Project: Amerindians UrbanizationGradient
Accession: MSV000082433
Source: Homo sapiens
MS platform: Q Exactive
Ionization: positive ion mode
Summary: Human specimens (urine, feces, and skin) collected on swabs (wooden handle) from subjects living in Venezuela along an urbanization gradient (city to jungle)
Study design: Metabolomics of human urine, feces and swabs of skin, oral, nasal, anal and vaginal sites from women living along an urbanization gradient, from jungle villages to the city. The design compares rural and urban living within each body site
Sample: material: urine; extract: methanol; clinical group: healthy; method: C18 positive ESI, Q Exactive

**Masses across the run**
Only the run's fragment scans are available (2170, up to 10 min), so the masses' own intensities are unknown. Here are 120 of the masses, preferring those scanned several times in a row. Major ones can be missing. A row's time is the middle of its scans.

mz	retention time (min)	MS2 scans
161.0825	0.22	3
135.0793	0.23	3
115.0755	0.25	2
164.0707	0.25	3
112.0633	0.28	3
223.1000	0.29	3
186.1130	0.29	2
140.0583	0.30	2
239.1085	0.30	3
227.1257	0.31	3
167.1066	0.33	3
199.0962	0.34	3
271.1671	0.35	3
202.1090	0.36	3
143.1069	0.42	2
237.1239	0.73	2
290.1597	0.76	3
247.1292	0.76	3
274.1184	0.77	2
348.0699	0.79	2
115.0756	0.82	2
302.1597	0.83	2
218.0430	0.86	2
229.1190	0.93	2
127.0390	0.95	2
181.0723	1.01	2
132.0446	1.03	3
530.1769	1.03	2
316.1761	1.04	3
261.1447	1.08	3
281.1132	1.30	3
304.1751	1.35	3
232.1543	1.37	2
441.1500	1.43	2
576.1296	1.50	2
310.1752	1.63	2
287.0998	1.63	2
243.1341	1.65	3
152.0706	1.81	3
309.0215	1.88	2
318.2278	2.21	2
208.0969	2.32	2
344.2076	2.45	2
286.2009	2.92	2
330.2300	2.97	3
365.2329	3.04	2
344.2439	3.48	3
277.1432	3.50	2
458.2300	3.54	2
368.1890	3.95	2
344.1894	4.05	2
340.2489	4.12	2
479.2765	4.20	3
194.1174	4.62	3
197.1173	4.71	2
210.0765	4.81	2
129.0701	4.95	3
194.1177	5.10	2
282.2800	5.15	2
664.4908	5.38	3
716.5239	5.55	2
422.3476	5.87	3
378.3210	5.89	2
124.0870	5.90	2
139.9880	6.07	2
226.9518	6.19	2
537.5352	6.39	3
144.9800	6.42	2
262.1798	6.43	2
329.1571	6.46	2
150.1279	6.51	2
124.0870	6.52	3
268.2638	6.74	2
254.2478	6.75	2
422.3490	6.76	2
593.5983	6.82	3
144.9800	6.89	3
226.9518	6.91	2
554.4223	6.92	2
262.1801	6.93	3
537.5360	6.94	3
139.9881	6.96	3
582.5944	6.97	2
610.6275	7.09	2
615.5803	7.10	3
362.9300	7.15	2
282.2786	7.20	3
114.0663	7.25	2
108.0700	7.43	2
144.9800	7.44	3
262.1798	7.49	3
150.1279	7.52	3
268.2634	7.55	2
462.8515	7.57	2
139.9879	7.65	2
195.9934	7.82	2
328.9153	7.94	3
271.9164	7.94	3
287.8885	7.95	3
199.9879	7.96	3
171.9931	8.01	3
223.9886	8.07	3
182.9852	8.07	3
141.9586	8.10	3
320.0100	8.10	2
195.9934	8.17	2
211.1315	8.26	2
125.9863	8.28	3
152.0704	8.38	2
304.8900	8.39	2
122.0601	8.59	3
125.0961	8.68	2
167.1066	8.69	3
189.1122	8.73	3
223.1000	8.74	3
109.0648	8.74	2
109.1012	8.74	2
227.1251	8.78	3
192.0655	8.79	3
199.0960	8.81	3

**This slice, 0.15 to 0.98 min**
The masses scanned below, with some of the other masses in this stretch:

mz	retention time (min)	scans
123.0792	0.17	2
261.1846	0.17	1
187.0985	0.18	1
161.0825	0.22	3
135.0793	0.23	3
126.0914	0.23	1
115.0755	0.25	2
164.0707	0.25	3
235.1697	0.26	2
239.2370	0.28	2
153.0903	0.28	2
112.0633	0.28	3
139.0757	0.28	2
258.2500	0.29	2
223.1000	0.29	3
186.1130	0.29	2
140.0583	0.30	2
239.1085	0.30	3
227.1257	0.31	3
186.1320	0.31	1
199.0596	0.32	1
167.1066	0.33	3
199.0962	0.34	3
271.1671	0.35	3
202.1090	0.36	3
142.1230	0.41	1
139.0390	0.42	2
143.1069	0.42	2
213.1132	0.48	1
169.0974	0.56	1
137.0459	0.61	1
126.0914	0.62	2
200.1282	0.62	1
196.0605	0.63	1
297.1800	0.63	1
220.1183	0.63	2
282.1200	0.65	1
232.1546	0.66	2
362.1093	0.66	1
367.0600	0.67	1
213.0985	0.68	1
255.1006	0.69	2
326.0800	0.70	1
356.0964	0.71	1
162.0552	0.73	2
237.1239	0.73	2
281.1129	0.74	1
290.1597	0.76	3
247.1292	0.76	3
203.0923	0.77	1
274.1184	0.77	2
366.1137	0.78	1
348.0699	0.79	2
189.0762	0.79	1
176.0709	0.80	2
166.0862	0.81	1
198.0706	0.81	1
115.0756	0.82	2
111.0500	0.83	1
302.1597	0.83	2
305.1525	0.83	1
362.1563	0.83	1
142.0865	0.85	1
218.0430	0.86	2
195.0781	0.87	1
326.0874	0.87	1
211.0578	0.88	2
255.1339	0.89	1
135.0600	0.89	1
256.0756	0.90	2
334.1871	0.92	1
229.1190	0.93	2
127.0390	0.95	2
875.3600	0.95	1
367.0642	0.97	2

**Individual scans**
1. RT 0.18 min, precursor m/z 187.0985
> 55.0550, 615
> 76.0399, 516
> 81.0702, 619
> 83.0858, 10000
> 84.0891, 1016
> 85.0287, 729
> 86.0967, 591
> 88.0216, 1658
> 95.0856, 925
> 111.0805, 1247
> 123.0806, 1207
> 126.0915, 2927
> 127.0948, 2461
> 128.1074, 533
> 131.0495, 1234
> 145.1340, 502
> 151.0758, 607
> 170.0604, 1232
Ion C9H15O4+, likely [M+H]+ of C9H14O4; structure open.
Peaks: 55.0550 C4H7+ loss of C5H8O4; 81.0702 C6H9+ loss of C3H6O4; 83.0858 C6H11+ loss of C3H4O4; 85.0287 C4H5O2+ loss of C5H10O2; 95.0856 C7H11+ loss of C2H4O4; 111.0805 C7H11O+ loss of C2H4O3; 123.0806 C8H11O+ loss of CH2O2 + H2O; 151.0758 C9H11O2+ loss of 2 H2O

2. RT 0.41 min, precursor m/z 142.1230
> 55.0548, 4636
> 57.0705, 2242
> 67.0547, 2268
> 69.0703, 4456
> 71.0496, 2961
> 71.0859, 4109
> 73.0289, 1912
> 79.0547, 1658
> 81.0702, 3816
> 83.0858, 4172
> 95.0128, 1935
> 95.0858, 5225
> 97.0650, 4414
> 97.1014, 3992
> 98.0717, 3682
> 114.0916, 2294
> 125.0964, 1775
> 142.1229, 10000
The ion is C8H16NO+.
Peaks: 55.0548 C4H7+ loss of C4H9NO; 57.0705 C4H9+ loss of C4H7NO; 67.0547 C5H7+ loss of C3H9NO; 69.0703 C5H9+ loss of C3H7NO; 71.0496 C4H7O+ loss of C4H9N; 71.0859 C5H11+ loss of C3H5NO; 79.0547 C6H7+; 81.0702 C6H9+ loss of C2H7NO; 83.0858 C6H11+ loss of C2H5NO; 95.0858 C7H11+ loss of CH5NO; 97.0650 C6H9O+ loss of C2H7N; 97.1014 C7H13+ loss of CH3NO; 114.0916 C6H12NO+ loss of C2H4; 125.0964 C8H13O+ loss of NH3; 142.1229 precursor

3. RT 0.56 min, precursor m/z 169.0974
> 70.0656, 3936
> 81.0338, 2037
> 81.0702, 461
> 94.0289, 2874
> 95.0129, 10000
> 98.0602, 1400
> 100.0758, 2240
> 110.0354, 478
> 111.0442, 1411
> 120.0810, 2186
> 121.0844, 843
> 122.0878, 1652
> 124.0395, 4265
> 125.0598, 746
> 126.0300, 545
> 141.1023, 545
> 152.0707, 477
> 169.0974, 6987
Ion C8H13N2O2+, likely [M+H]+ of C8H12N2O2; structure open.
Peaks: 70.0656 C4H8N+ loss of C4H5NO2; 81.0338 C5H5O+ loss of C3H8N2O; 81.0702 C6H9+ loss of C2H4N2O2; 94.0289 C5H4NO+ loss of C3H9NO; 95.0129 C5H3O2+ loss of C3H10N2; 98.0602 C5H8NO+ loss of C3H5NO; 100.0758 C5H10NO+ loss of C3H3NO; 111.0442 C6H7O2+ loss of C2H6N2; 124.0395 C6H6NO2+ loss of C2H7N; 125.0598 C7H9O2+ loss of CH4N2; 141.1023 C7H13N2O+ loss of CO; 152.0707 C8H10NO2+ loss of NH3; 169.0974 precursor
Candidates for C8H12N2O2 [M+H]+, with the chance of each: N-(3-aminopropyl)furan-2-carboxamide, NCCCNC(=O)c1ccco1 (44%); Cyclo(-Ala-Pro), CC1N=C(O)C2CCCN2C1=O (15%); not listed (41%)

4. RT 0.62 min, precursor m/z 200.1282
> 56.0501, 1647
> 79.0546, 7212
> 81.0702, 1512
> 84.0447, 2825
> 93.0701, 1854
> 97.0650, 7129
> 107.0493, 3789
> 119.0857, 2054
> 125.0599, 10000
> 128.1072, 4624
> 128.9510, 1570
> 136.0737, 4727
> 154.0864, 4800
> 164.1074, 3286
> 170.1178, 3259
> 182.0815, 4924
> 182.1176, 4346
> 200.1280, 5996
The ion is C10H18NO3+.
Peaks: 56.0501 C3H6N+ loss of C7H12O3; 79.0546 C6H7+ loss of C4H11NO3; 81.0702 C6H9+ loss of C4H9NO3; 84.0447 C4H6NO+ loss of C6H12O2; 93.0701 C7H9+ loss of C3H9NO3; 97.0650 C6H9O+ loss of C4H9NO2; 107.0493 C7H7O+; 119.0857 C9H11+; 125.0599 C7H9O2+ loss of C3H9NO; 128.1072 C7H14NO+ loss of C3H4O2; 154.0864 C8H12NO2+ loss of C2H6O; 164.1074 C10H14NO+ loss of 2 H2O; 170.1178 C9H16NO2+ loss of CH2O; 182.1176 C10H16NO2+ loss of H2O; 200.1280 precursor

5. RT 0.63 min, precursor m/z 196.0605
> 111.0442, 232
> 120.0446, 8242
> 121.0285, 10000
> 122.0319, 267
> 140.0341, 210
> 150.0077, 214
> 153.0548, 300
Ion C9H10NO4+, likely [M+H]+ of C9H9NO4; structure open. Class: Benzene and substituted derivatives.
Peaks: 120.0446 C7H6NO+ loss of C2H4O3; 121.0285 C7H5O2+ loss of C2H5NO2
Candidates for C9H9NO4 [M+H]+, with the chance of each: Salicyluric acid, O=C(O)CNC(=O)c1ccccc1O (9%); 4-Hydroxyhippuric acid, O=C(O)CNC(=O)c1ccc(O)cc1 (5%); m-Hydroxyhippuric acid, O=C(O)CNC(=O)c1cccc(O)c1 (4%); not listed (82%)

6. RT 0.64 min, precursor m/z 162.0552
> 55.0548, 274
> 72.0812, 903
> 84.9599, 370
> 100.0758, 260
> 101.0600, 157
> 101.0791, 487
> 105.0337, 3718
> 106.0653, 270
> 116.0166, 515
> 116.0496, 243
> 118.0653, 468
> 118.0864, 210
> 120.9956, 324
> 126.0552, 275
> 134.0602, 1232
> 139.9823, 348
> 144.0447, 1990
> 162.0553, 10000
The ion is C9H8NO2+.
Peaks: 105.0337 C7H5O+ loss of C2H3NO; 106.0653 C7H8N+ loss of C2O2; 116.0496 C8H6N+ loss of CH2O2; 118.0653 C8H8N+ loss of CO2; 134.0602 C8H8NO+ loss of CO; 144.0447 C9H6NO+ loss of H2O; 162.0553 precursor

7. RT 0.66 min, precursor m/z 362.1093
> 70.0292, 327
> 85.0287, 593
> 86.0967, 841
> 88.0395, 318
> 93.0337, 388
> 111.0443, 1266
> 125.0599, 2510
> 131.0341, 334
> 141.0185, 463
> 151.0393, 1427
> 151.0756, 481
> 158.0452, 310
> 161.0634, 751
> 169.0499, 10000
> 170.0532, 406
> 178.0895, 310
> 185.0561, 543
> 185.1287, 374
Ion C14H20NO10+, likely [M+NH4]+ of C14H16O10; structure open.
Peaks: 85.0287 C4H5O2+; 111.0443 C6H7O2+; 125.0599 C7H9O2+; 141.0185 C6H5O4+; 151.0393 C8H7O3+; 151.0756 C9H11O2+; 169.0499 C8H9O4+ loss of C6H11NO6

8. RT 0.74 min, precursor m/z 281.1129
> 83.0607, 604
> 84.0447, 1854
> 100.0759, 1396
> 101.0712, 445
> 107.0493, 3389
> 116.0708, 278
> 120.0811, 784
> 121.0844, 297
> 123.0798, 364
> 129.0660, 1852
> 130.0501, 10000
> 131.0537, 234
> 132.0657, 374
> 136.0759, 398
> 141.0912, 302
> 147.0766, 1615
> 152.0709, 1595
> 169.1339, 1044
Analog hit: FA 9:4 amide of glutamine | [M+H]+ | delta +1.9793 | +O -CH2. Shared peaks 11, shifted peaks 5. Ion C13H17N2O5+, neutral C13H16N2O5. The scaffold is a hypothesis.
Peaks: 83.0607 C4H7N2+ loss of C9H10O5; 84.0447 C4H6NO+ loss of C9H11NO4; 101.0712 C4H9N2O+ loss of C9H8O4; 107.0493 C7H7O+ loss of C6H10N2O4; 120.0811 C8H10N+ loss of C5H7NO5; 123.0798 C8H11O+ loss of C5H6N2O4; 129.0660 C5H9N2O2+ loss of C8H8O3; 130.0501 C5H8NO3+ loss of C8H9NO2; 147.0766 C5H11N2O3+ loss of C8H6O2; 152.0709 C8H10NO2+ loss of C5H7NO3

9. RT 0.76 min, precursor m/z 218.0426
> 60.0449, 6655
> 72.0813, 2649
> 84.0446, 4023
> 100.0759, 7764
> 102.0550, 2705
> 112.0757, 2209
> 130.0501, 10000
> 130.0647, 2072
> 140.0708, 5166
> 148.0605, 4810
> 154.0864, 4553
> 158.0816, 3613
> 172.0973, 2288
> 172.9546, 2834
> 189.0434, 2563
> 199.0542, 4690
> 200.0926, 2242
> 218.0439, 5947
Tentative composition C9H9NNaO4+. Another ion of the same compound would help confirm this. Much of the strong signal is not assigned to this ion.

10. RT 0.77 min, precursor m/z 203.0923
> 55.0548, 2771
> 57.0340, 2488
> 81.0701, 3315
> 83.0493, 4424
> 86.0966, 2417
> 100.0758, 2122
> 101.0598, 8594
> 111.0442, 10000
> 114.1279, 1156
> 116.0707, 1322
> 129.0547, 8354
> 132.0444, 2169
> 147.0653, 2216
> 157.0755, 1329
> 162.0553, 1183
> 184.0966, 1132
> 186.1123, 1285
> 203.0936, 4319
Losses from the precursor: C6H10O4 to 57.0340. Fragments with one fitting formula: 157.0755 C10H9N2+, 83.0493 C5H7O+, 81.0701 C6H9+, 57.0340 C3H5O+, 55.0548 C4H7+.

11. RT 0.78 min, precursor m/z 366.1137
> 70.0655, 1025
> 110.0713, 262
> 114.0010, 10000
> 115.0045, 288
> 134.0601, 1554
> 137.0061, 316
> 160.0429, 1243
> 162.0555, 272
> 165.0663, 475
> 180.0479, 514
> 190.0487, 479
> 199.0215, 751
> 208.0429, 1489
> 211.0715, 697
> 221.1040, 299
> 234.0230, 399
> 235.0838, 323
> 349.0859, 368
Level 2: Amoxicillin | C16H19N3O5S | [M+H]+ | CC1(C)SC2C(NC(=O)C(N)c3ccc(O)cc3)C(=O)N2C1C(=O)O. Compound class: Lactams.
Peaks: 70.0655 C4H8N+; 114.0010 C4H4NOS+; 134.0601 C8H8NO+; 137.0061 C7H5OS+; 160.0429 C6H10NO2S+; 162.0555 C9H8NO2+; 165.0663 C8H9N2O2+ from *NC(=O)C(N)c1ccc(O)cc1; 180.0479 C9H10NOS+ loss of C7H10N2O4; 208.0429 C10H10NO2S+ loss of C6H10N2O3; 211.0715 C9H11N2O4+ loss of C7H9NOS; 234.0230 C11H8NO3S+ loss of C5H12N2O2; 349.0859 C16H17N2O5S+ loss of NH3

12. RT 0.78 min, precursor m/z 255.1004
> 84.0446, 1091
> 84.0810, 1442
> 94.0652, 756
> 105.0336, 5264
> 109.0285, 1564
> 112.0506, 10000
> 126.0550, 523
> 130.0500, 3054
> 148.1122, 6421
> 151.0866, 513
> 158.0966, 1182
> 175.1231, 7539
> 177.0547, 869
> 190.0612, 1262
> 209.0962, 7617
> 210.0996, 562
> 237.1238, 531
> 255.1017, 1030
Fragments with one fitting formula: 148.1122 C10H14N+, 112.0506 C4H6N3O+, 94.0652 C6H8N+, 84.0810 C5H10N+, 84.0446 C4H6NO+.

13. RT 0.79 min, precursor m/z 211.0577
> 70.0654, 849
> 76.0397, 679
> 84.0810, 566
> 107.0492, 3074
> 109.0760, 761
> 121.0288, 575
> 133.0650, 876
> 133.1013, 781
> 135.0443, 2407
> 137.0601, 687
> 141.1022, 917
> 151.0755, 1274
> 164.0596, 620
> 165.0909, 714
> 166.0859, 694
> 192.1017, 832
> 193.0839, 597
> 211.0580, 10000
Fragments with one fitting formula: 76.0397 C2H6NO2+.

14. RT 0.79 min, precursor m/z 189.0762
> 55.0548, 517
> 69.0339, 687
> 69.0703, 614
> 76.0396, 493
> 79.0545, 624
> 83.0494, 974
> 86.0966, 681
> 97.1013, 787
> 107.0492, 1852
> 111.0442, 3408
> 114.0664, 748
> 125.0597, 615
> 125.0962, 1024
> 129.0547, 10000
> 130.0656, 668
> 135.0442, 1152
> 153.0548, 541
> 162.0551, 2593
Ion C8H13O5+, likely [M+H]+ of C8H12O5; structure open.
Peaks: 55.0548 C4H7+ loss of C4H6O5; 69.0339 C4H5O+ loss of C4H8O4; 69.0703 C5H9+ loss of C3H4O5; 79.0545 C6H7+ loss of C2H6O5; 83.0494 C5H7O+ loss of C3H6O4; 107.0492 C7H7O+; 111.0442 C6H7O2+ loss of C2H6O3; 125.0597 C7H9O2+ loss of CH2O2 + H2O; 129.0547 C6H9O3+ loss of C2H4O2; 135.0442 C8H7O2+ loss of 3 H2O; 153.0548 C8H9O3+ loss of 2 H2O

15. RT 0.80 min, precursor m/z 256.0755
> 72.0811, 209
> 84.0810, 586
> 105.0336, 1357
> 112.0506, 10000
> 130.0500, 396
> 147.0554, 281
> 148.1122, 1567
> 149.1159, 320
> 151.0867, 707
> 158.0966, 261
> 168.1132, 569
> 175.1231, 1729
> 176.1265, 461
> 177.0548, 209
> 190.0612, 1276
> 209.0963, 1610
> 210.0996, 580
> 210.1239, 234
Fragments with one fitting formula: 168.1132 C8H14N3O+, 148.1122 C10H14N+, 112.0506 C4H6N3O+, 84.0810 C5H10N+. Candidate ion formulas, none certain: C10H14N3O3S+, score 0.34.

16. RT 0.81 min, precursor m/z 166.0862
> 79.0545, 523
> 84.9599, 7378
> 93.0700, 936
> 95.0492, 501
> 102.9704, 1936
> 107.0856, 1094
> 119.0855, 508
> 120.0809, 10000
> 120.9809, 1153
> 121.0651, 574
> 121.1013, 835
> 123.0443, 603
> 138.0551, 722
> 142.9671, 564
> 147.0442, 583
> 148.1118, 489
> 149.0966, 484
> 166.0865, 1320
Likely Phenylalanine, NC(Cc1ccccc1)C(=O)O (C9H11NO2, [M+H]+).
Peaks: 79.0545 C6H7+ from *c1ccccc1; 93.0700 C7H9+ from *Cc1ccccc1; 95.0492 C6H7O+ loss of C3H5NO; 107.0856 C8H11+ loss of CHNO2; 120.0809 C8H10N+ phenylalanine immonium; 121.0651 C8H9O+ loss of CH3NO; 123.0443 C7H7O2+ loss of C2H5N; 138.0551 C7H8NO2+ loss of C2H4; 166.0865 precursor
Candidates for C9H11NO2 [M+H]+, with the chance of each: Phenylalanine, NC(Cc1ccccc1)C(=O)O (80%); not listed (20%)

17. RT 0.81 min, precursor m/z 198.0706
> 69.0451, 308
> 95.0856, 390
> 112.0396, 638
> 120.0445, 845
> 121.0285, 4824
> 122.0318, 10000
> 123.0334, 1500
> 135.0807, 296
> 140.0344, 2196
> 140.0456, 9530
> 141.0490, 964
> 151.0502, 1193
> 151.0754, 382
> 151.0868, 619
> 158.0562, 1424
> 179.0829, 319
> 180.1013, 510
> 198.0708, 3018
The ion is C7H9N4O3+. The selected precursor is its M+1 isotope peak.

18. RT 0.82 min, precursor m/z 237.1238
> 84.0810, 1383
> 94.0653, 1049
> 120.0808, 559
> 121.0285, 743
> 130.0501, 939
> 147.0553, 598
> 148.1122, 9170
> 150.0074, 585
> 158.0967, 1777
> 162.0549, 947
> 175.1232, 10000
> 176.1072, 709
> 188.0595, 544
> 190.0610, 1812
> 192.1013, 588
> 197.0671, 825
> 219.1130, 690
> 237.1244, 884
The ion is C12H17N2O3+.
Peaks: 84.0810 C5H10N+ loss of C7H7NO3; 94.0653 C6H8N+ loss of C6H9NO3; 120.0808 C8H10N+ loss of C4H7NO3; 121.0285 C7H5O2+ loss of C5H12N2O; 130.0501 C5H8NO3+ loss of C7H9N; 147.0553 C8H7N2O+ loss of C4H10O2; 148.1122 C10H14N+ loss of C2H3NO3; 158.0967 C11H12N+ loss of CH5NO3; 162.0549 C9H8NO2+ loss of C3H9NO; 175.1232 C11H15N2+ loss of CH2O3; 176.1072 C11H14NO+ loss of CH3NO2; 192.1013 C11H14NO2+ loss of CH3NO; 219.1130 C12H15N2O2+ loss of H2O; 237.1244 precursor
Candidates for C12H18N2O4 [M+H-H2O]+, with the chance of each: pyrraline, NC(CCCCn1c(C=O)ccc1CO)C(=O)O (25%); not listed (75%)

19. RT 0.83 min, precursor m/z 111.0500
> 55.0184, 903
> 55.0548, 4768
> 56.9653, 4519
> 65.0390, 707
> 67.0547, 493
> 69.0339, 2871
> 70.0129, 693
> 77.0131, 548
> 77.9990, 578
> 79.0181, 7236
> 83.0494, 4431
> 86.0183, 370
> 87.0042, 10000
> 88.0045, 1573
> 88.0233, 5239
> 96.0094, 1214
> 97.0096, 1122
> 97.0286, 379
No confident match or formula.

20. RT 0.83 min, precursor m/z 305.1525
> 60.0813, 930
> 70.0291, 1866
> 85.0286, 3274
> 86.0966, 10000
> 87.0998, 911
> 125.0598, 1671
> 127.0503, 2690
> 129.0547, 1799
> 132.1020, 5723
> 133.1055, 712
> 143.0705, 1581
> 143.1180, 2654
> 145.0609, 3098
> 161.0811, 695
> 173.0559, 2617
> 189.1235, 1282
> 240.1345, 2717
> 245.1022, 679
Fragments with one fitting formula: 173.0559 C6H9N2O4+, 145.0609 C5H9N2O3+, 127.0503 C5H7N2O2+, 86.0966 C5H12N+, 85.0286 C4H5O2+, 70.0291 C3H4NO+, 60.0813 C3H10N+. Candidate ion formulas, none certain: C13H25N2O4S+, score 0.23.

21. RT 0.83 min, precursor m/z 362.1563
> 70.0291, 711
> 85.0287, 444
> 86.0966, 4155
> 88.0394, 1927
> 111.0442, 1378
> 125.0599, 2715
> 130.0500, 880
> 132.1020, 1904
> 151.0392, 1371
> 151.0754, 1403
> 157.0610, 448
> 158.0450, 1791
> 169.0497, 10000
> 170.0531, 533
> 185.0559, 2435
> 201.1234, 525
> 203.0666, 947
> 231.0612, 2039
Ion C14H24N3O8+, likely [M+H]+ of C14H23N3O8; structure open.
Peaks: 70.0291 C3H4NO+; 85.0287 C4H5O2+; 86.0966 C5H12N+; 88.0394 C3H6NO2+; 111.0442 C6H7O2+; 125.0599 C7H9O2+; 130.0500 C5H8NO3+; 132.1020 C6H14NO2+; 151.0392 C8H7O3+; 151.0754 C9H11O2+; 157.0610 C6H9N2O3+; 158.0450 C6H8NO4+; 169.0497 C8H9O4+ loss of C6H15N3O4; 185.0559 C7H9N2O4+ loss of C7H15NO4; 201.1234 C9H17N2O3+ loss of C5H7NO5; 203.0666 C7H11N2O5+ loss of C7H13NO3; 231.0612 C8H11N2O6+ loss of C6H13NO2
Candidates for C14H23N3O8 [M+H]+, with the chance of each: Asp-Asp-Ile, CCC(C)C(NC(=O)C(CC(=O)O)NC(=O)C(N)CC(=O)O)C(=O)O (13%); Asp-Asp-Leu, CC(C)CC(NC(=O)C(CC(=O)O)NC(=O)C(N)CC(=O)O)C(=O)O (11%); not listed (76%)

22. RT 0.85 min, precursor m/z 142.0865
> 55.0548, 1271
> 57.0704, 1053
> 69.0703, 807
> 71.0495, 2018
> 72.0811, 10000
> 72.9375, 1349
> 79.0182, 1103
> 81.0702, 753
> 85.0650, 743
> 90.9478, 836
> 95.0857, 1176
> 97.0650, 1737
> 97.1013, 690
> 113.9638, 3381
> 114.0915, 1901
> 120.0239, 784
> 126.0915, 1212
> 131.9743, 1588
The ion is C7H12NO2+. May be an in-source fragment.
Peaks: 55.0548 C4H7+ loss of C3H5NO2; 57.0704 C4H9+ loss of C3H3NO2; 69.0703 C5H9+ loss of C2H3NO2; 71.0495 C4H7O+ loss of C3H5NO; 72.0811 C4H10N+ loss of C3H2O2; 79.0182 C5H3O+; 81.0702 C6H9+ loss of CH3NO2; 85.0650 C5H9O+ loss of C2H3NO; 97.0650 C6H9O+ loss of CH3NO; 114.0915 C6H12NO+ loss of CO

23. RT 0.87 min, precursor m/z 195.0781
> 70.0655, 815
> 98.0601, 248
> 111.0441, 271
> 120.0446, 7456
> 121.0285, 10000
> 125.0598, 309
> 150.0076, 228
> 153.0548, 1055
[M+H]+ of C9H10N2O3; best candidate, uncertain: 4-Aminohippuric acid, Nc1ccc(C(=O)NCC(=O)O)cc1.
Peaks: 70.0655 C4H8N+ loss of C5H3NO3; 120.0446 C7H6NO+ loss of C2H5NO2; 121.0285 C7H5O2+ loss of C2H6N2O; 153.0548 C8H9O3+ loss of CH2N2
Candidates for C9H10N2O3 [M+H]+, with the chance of each: 4-Aminohippuric acid, Nc1ccc(C(=O)NCC(=O)O)cc1 (58%); not listed (42%)

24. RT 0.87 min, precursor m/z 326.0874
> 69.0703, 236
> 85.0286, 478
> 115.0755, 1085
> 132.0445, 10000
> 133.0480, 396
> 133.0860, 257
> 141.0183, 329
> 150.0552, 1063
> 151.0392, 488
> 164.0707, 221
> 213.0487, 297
The ion is C14H16NO8+. Class: Organooxygen compounds.
Peaks: 85.0286 C4H5O2+; 115.0755 C6H11O2+; 132.0445 C8H6NO+ loss of C6H10O7; 150.0552 C8H8NO2+ loss of C6H8O6; 151.0392 C8H7O3+ loss of C6H9NO5

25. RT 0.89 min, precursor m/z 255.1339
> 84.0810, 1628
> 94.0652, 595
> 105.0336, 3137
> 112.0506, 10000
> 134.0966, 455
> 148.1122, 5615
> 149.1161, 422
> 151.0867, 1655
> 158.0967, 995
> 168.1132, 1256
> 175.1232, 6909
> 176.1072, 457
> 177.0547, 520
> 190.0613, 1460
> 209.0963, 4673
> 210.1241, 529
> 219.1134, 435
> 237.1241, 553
The ion is C12H19N2O4+. Class: Carboxylic acids and derivatives.
Peaks: 84.0810 C5H10N+ loss of C7H9NO4; 94.0652 C6H8N+ loss of C6H11NO4; 105.0336 C7H5O+ loss of C5H14N2O3; 134.0966 C9H12N+ loss of C3H7NO4; 148.1122 C10H14N+ loss of C2H5NO4; 151.0867 C8H11N2O+ loss of C4H8O3; 158.0967 C11H12N+; 175.1232 C11H15N2+ loss of CH4O4; 176.1072 C11H14NO+ loss of CH5NO3; 177.0547 C10H9O3+; 219.1134 C12H15N2O2+ loss of 2 H2O; 237.1241 C12H17N2O3+ loss of H2O

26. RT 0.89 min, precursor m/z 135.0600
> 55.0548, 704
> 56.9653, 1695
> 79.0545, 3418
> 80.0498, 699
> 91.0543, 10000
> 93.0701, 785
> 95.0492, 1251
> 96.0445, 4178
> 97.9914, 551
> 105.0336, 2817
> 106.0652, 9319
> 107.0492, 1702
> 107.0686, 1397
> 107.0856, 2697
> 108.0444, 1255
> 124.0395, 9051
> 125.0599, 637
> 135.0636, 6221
Fragments with one fitting formula: 55.0548 C4H7+.

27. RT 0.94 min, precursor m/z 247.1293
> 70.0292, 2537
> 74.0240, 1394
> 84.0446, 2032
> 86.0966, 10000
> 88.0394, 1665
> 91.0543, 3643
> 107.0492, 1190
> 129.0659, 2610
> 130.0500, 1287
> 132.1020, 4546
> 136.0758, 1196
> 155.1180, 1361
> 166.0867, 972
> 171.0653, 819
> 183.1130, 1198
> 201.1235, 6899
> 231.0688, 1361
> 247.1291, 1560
Ion C10H19N2O5+, likely [M+H]+ of C10H18N2O5; structure open.
Peaks: 70.0292 C3H4NO+ loss of C7H15NO4; 74.0240 C2H4NO2+ loss of C8H15NO3; 84.0446 C4H6NO+ loss of C6H13NO4; 86.0966 C5H12N+ loss of C5H7NO5; 88.0394 C3H6NO2+ loss of C7H13NO3; 91.0543 C7H7+; 107.0492 C7H7O+; 129.0659 C5H9N2O2+ loss of C5H10O3; 130.0500 C5H8NO3+ loss of C5H11NO2; 132.1020 C6H14NO2+ loss of C4H5NO3; 136.0758 C8H10NO+; 155.1180 C8H15N2O+ loss of C2H4O4; 166.0867 C9H12NO2+; 171.0653 C8H11O4+ loss of C2H8N2O; 183.1130 C9H15N2O2+ loss of CH2O2 + H2O; 201.1235 C9H17N2O3+ loss of CH2O2; 247.1291 precursor
Candidates for C10H18N2O5 [M+H]+, with the chance of each: Asp-Ile, CCC(C)C(NC(=O)C(N)CC(=O)O)C(=O)O (7%); beta-Asp-Ile, CCC(C)C(NC(=O)CC(N)C(=O)O)C(=O)O (3%); beta-Aspartylleucine, CC(C)CC(NC(=O)CC(N)C(=O)O)C(=O)O (3%); not listed (87%)

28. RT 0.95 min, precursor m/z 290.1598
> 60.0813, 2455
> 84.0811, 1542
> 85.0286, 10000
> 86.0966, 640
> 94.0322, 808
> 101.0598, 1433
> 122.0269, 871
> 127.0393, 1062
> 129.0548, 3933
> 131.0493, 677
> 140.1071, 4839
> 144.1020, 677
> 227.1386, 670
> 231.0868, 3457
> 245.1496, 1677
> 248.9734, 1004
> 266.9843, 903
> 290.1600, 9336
Lipid: CAR 6:1;O2 (C13H23NO6, [M+H]+).
Peaks: 60.0813 C3H10N+; 84.0811 C5H10N+; 85.0286 C4H5O2+; 86.0966 C5H12N+; 101.0598 C5H9O2+ loss of C8H15NO4; 127.0393 C6H7O3+ loss of C7H17NO3; 129.0548 C6H9O3+ loss of C7H15NO3; 131.0493 C9H7O+; 140.1071 C8H14NO+ loss of C5H10O5; 144.1020 C7H14NO2+ loss of C6H10O4; 231.0868 C10H15O6+ loss of C3H9N; 290.1600 precursor

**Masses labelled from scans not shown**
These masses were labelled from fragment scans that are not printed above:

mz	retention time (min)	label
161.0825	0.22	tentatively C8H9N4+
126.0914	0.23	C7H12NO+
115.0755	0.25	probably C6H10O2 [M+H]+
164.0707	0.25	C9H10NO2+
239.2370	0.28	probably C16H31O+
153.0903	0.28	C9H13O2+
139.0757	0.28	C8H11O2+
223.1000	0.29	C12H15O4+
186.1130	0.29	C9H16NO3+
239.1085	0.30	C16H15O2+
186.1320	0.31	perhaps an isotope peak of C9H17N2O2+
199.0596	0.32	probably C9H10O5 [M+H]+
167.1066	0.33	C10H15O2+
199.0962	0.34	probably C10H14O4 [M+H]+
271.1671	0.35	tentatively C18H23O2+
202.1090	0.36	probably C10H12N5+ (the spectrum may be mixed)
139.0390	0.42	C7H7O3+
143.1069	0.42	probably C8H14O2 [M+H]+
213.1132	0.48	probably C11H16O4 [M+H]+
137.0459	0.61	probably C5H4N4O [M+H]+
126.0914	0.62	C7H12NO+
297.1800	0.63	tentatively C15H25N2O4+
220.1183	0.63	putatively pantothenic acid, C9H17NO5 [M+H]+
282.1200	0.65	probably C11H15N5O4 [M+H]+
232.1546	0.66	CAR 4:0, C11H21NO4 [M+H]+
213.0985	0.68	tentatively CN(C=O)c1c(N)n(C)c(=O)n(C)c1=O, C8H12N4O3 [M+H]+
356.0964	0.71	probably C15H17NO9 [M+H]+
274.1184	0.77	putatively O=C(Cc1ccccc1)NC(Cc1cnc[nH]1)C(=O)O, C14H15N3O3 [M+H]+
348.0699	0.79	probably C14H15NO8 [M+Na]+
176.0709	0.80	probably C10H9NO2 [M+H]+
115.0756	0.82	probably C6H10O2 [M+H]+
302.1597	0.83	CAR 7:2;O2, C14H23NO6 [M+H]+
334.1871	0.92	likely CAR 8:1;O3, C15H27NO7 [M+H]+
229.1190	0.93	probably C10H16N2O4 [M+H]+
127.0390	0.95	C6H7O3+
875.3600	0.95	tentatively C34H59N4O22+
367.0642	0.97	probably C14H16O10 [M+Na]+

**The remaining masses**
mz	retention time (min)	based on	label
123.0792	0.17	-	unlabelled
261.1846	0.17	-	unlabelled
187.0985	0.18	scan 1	probably C9H14O4 [M+H]+
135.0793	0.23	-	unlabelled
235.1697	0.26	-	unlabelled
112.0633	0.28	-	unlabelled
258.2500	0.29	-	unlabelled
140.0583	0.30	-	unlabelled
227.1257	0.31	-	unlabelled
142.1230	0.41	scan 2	C8H16NO+
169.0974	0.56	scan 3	probably C8H12N2O2 [M+H]+
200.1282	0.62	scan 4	C10H18NO3+
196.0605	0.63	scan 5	probably C9H9NO4 [M+H]+
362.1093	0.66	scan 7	probably C14H16O10 [M+NH4]+
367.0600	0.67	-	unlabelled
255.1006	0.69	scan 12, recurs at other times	unlabelled (perhaps background, or a peak's tail)
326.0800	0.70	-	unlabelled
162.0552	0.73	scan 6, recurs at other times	C9H8NO2+ (perhaps background, or a peak's tail)
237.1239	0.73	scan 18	C12H17N2O3+
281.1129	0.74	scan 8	probably C13H16N2O5 [M+H]+
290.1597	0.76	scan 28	CAR 6:1;O2, C13H23NO6 [M+H]+
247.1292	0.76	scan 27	probably C10H18N2O5 [M+H]+
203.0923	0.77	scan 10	unlabelled
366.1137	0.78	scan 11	putatively Amoxicillin, C16H19N3O5S [M+H]+
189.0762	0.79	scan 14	probably C8H12O5 [M+H]+
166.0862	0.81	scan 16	likely Phenylalanine, C9H11NO2 [M+H]+
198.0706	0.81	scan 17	perhaps an isotope peak of C7H9N4O3+
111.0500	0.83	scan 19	unlabelled
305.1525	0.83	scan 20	unlabelled
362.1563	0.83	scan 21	probably C14H23N3O8 [M+H]+
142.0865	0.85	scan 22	C7H12NO2+
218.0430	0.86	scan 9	tentatively C9H9NNaO4+ (the spectrum may be mixed)
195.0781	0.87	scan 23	tentatively 4-Aminohippuric acid, C9H10N2O3 [M+H]+
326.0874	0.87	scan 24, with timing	probably [M+H]+ of the molecule that gives 348.0699 (C14H15NO8)
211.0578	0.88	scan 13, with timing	probably [M+Na]+ of the molecule that gives 189.0762 (C8H12O5)
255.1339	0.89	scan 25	C12H19N2O4+
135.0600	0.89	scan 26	unlabelled
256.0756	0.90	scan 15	unlabelled

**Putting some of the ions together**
- At 0.79 min, 2 masses probably come from one molecule, C14H15NO8: 348.0699 [M+Na]+ and 326.0874 [M+H]+.
- At 0.79 min, 2 masses probably come from one molecule, C8H12O5: 189.0762 [M+H]+ and 211.0578 [M+Na]+.